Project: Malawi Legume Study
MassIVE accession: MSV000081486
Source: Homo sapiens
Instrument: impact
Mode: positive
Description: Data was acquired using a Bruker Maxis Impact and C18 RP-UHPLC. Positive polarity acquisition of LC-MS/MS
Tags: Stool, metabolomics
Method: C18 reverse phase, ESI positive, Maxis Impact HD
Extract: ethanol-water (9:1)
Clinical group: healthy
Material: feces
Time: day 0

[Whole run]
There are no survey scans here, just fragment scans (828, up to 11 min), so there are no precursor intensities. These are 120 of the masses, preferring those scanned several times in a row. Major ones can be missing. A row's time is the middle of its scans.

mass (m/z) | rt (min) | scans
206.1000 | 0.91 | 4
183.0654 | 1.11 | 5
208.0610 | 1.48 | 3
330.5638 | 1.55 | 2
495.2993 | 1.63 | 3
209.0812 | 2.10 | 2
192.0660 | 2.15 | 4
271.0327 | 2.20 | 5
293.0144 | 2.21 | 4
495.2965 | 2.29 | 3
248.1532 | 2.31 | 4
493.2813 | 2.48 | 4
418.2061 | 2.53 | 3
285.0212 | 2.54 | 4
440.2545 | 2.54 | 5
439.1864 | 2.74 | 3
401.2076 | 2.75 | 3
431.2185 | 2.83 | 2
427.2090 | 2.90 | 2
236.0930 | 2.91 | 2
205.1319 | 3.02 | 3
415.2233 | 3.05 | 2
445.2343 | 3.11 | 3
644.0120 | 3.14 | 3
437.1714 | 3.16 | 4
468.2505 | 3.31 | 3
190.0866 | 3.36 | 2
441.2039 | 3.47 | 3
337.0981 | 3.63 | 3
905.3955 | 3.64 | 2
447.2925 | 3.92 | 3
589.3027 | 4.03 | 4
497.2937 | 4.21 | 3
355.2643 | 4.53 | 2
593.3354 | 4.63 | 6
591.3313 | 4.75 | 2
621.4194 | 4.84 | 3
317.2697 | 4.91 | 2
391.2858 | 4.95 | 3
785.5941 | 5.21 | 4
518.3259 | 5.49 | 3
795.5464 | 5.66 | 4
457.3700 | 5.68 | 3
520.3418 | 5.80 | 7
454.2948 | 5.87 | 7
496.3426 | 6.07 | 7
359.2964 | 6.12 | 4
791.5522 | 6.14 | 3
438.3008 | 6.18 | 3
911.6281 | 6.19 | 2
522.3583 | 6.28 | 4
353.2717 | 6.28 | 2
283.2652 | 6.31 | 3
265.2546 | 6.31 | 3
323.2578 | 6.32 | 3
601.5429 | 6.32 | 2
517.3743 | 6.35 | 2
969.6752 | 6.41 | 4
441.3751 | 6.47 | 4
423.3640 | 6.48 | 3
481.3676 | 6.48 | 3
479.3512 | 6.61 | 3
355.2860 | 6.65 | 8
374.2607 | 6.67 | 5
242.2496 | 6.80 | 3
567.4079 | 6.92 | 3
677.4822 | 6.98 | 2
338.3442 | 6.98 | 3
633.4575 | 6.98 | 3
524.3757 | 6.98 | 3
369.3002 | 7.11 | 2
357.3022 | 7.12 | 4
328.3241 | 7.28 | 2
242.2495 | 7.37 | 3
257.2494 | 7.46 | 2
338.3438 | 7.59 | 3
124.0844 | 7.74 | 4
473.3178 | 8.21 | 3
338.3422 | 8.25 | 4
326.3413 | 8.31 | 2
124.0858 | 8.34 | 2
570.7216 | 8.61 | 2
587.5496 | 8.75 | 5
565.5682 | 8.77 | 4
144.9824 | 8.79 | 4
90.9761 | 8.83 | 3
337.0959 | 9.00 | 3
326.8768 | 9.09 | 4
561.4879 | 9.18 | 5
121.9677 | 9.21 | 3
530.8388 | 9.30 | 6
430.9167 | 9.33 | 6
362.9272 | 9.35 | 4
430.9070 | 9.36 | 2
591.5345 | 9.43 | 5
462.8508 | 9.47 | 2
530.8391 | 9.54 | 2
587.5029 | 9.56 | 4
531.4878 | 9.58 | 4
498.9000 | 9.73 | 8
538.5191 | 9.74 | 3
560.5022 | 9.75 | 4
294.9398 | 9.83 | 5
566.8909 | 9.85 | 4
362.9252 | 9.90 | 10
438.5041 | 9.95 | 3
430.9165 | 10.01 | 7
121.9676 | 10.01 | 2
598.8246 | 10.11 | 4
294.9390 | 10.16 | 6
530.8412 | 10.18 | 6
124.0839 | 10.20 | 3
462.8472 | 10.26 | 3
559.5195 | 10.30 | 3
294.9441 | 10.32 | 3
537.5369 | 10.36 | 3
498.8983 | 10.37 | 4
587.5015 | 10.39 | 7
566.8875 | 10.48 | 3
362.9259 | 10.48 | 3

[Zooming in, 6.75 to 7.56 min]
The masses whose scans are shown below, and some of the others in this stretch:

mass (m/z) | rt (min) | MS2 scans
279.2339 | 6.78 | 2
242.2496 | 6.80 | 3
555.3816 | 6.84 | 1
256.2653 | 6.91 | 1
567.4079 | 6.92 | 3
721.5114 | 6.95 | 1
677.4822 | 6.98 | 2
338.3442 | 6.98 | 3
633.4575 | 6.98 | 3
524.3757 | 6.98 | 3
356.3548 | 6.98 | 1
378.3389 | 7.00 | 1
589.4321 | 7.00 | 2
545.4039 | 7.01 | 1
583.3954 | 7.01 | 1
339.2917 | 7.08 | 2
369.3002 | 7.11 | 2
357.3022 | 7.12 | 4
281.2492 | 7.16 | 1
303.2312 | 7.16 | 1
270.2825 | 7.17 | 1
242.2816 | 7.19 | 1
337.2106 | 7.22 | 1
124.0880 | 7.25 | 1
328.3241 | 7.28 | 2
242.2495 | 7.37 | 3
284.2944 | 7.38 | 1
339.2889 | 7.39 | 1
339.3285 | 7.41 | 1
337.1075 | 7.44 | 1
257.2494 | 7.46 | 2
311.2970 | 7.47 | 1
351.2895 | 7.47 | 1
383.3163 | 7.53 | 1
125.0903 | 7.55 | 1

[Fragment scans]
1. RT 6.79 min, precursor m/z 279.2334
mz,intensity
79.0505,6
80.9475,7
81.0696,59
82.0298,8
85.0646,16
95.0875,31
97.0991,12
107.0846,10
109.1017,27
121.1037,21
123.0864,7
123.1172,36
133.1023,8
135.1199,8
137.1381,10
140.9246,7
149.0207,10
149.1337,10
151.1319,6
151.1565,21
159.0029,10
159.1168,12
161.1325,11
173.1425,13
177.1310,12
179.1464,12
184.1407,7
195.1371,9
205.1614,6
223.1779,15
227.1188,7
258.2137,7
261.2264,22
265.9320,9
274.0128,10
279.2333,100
Ion formula C18H31O2+; adduct and structure open.

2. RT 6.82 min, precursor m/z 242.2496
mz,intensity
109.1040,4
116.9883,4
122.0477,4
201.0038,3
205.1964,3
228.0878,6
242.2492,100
Tentative composition C15H32NO+. A better scan would help confirm this.

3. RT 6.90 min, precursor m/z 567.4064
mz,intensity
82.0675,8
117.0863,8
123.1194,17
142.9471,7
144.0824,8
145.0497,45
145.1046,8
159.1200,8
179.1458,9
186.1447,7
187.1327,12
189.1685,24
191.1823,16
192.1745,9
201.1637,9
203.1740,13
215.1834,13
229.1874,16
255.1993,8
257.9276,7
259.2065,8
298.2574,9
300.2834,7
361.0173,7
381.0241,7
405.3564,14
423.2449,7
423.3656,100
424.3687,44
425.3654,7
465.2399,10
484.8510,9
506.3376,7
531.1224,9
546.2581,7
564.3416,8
Tentative composition C36H55O5+.
Peak assignments:
425.3654 C26H49O4+
423.3656 C30H47O+
259.2065 C18H27O+
201.1637 C15H21+
187.1327 C10H19O3+
145.0497 C6H9O4+
Possible structures (probability):
Bevirimat, C=C(C)C1CCC2(C(=O)O)CCC3(C)C(CCC4C5(C)CCC(OC(=O)CC(C)(C)C(=O)O)C(C)(C)C5CCC43C)C12 as [M+H-H2O]+, p=10%
CC(C)C(O)CCC(C)C1CCC2C3C(OC(=O)c4ccccc4)CC4CC5(CCC4(C)C3CCC12C)OCCO5 as [M+H]+, p=4%
other, p=86%

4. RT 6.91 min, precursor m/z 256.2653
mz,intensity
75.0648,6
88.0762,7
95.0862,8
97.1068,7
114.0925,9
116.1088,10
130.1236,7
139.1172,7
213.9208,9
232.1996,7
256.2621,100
Tentative composition C16H34NO+. A better scan would help confirm this.

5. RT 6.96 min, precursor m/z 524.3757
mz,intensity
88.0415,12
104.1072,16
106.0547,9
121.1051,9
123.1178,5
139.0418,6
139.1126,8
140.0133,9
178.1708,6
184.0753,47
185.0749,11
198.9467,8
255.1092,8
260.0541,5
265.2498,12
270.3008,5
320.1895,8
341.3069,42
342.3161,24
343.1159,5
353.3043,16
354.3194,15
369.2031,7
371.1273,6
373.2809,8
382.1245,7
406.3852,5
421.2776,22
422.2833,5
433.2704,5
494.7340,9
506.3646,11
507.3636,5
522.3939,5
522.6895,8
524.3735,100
Ion formula C26H55NO7P+; adduct and structure open. A better scan would help confirm this.

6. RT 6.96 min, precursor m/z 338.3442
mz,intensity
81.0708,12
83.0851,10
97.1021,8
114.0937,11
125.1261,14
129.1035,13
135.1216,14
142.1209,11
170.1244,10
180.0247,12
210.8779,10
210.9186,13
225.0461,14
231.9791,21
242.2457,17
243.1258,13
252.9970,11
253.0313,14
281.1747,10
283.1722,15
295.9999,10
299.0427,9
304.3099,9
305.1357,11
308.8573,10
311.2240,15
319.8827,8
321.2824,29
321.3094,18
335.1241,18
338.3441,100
Tentative composition C22H44NO+. A better scan would help confirm this.

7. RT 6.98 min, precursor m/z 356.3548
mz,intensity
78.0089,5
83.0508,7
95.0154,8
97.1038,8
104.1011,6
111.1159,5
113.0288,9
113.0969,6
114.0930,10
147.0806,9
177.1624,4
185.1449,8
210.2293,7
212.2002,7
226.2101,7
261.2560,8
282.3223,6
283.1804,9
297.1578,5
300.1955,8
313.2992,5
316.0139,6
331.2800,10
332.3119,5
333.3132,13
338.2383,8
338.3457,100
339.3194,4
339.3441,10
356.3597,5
Tentative composition C22H46NO2+.

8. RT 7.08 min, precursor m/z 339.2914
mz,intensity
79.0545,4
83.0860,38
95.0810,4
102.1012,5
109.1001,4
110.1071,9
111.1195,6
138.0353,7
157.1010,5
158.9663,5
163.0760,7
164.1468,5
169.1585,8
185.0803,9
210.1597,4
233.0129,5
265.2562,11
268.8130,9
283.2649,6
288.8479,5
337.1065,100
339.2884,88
Ion formula C21H39O3+; adduct and structure open. A better scan would help confirm this.

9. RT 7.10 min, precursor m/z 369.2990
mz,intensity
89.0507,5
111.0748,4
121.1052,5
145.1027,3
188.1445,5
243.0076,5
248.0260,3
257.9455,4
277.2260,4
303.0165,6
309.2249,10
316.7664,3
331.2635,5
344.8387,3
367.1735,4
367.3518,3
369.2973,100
Tentative composition C22H41O4+. A better scan would help confirm this.

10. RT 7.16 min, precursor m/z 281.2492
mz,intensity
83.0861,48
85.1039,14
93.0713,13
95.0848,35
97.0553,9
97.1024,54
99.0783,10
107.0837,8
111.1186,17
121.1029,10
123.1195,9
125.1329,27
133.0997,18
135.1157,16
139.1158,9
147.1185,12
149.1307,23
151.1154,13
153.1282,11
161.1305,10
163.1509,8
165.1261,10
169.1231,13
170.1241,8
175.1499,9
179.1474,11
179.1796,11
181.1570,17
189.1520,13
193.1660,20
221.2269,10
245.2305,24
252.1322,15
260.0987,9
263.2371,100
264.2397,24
Ion formula C18H33O2+; adduct and structure open. A better scan would help confirm this.
Peak assignments:
263.2371 C18H31O+ (loss of H2O)
221.2269 C16H29+ (loss of C2H4O2)
179.1796 C13H23+
169.1231 C10H17O2+
153.1282 C10H17O+
135.1157 C10H15+
125.1329 C9H17+
97.1024 C7H13+
95.0848 C7H11+
83.0861 C6H11+

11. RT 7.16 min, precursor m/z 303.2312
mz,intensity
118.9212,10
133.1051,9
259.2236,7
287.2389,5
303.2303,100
Tentative composition C20H31O2+.

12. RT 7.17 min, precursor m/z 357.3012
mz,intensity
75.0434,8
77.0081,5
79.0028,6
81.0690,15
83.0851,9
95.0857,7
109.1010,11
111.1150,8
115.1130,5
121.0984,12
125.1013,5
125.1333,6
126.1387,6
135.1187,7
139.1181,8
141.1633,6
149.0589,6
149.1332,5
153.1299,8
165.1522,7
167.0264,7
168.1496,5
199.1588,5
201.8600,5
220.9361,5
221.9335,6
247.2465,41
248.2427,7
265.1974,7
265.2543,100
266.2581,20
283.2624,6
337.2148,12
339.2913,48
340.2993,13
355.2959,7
Ion formula C21H41O4+; adduct and structure open. A better scan would help confirm this.
Peak assignments:
339.2913 C21H39O3+ (loss of H2O)
283.2624 C18H35O2+ (loss of C3H6O2)
265.2543 C18H33O+ (loss of C3H8O3)
149.1332 C11H17+
141.1633 C10H21+
125.1333 C9H17+
115.1130 C7H15O+
109.1010 C8H13+
95.0857 C7H11+
83.0851 C6H11+
81.0690 C6H9+
75.0434 C3H7O2+

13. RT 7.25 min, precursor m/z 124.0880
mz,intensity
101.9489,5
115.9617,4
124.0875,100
Tentative composition C6H10N3+. A better scan would help confirm this.

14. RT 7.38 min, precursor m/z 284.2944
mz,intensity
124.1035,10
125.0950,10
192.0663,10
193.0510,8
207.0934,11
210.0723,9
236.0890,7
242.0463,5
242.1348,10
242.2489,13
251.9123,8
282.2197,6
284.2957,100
Likely formula C18H37NO ([M+H]+, ion C18H38NO+).

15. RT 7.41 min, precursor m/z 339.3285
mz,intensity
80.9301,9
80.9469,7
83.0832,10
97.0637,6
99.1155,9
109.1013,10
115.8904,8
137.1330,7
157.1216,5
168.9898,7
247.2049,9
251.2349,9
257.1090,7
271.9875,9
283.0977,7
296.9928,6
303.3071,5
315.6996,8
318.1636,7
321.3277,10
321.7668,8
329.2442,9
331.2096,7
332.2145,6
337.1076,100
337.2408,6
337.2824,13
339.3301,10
Tentative composition C22H43O2+. A better scan would help confirm this.

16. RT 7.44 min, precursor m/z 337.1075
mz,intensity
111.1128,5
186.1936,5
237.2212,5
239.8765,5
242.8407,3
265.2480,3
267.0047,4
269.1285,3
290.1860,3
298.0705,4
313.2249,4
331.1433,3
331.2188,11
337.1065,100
Tentative composition C18H18NaO5+. Another ion of the same compound would help confirm this.

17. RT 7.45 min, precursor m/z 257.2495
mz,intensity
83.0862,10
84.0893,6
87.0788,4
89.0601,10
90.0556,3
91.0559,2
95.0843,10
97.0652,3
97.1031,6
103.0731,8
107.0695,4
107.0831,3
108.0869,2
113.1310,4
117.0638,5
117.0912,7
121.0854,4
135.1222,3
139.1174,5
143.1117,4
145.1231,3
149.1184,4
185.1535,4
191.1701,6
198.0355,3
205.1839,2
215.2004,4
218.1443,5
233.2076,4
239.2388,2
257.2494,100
Tentative composition C16H33O2+.

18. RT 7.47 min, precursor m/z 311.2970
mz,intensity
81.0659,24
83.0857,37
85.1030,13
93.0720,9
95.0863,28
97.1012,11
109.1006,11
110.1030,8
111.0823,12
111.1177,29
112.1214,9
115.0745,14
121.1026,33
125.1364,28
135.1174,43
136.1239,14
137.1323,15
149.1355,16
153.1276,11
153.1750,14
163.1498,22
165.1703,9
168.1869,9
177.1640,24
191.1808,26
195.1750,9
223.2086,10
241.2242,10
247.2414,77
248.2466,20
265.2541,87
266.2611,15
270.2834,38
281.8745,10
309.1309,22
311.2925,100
Likely formula C20H38O2 ([M+H]+, ion C20H39O2+). Class: Fatty Acyls.
Peak assignments:
311.2925 C20H39O2+ (precursor)
265.2541 C18H33O+ (loss of C2H6O)
247.2414 C18H31+
195.1750 C13H23O+
153.1276 C10H17O+
137.1323 C10H17+
135.1174 C10H15+
115.0745 C6H11O2+
111.1177 C8H15+
109.1006 C8H13+
97.1012 C7H13+
95.0863 C7H11+
83.0857 C6H11+

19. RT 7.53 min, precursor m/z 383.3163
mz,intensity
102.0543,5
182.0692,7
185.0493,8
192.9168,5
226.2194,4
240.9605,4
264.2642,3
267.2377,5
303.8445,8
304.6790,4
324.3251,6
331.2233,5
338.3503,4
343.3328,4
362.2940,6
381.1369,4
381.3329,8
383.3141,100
Tentative composition C23H43O4+. A better scan would help confirm this.

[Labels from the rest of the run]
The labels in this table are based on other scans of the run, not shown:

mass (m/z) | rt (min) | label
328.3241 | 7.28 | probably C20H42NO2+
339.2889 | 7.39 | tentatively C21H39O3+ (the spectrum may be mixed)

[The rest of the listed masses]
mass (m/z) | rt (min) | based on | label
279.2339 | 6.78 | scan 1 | probably C18H31O2+
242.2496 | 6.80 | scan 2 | tentatively C15H32NO+
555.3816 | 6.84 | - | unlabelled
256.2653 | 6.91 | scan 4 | tentatively C16H34NO+
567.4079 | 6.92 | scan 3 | tentatively C36H55O5+
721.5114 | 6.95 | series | likely a PEG-type polymer or detergent, in a series 44.026 Da apart in neutral mass
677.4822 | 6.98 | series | likely a PEG-type polymer or detergent, in a series 44.026 Da apart in neutral mass
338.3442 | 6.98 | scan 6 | tentatively C22H44NO+
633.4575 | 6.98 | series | likely a PEG-type polymer or detergent, in a series 44.026 Da apart in neutral mass
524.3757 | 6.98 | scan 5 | probably C26H55NO7P+
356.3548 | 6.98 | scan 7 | tentatively C22H46NO2+
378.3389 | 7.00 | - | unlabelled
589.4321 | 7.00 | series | likely a PEG-type polymer or detergent, in a series 44.026 Da apart in neutral mass
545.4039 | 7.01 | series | likely a PEG-type polymer or detergent, in a series 44.026 Da apart in neutral mass
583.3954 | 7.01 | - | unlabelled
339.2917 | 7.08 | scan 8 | probably C21H39O3+
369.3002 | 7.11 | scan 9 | tentatively C22H41O4+
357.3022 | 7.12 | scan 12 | probably C21H41O4+
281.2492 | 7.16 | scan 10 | probably C18H33O2+
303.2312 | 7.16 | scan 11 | tentatively C20H31O2+
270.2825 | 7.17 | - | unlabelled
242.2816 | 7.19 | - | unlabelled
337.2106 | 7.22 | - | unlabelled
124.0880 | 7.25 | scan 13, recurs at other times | tentatively C6H10N3+ (perhaps background, or a peak's tail)
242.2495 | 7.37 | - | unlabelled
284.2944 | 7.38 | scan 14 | probably C18H37NO [M+H]+
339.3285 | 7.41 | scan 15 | tentatively C22H43O2+
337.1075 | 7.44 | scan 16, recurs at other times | tentatively C18H18NaO5+ (perhaps background, or a peak's tail)
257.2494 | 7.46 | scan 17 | tentatively C16H33O2+
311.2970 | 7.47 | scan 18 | probably C20H38O2 [M+H]+
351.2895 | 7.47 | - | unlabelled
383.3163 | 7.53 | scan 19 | tentatively C23H43O4+
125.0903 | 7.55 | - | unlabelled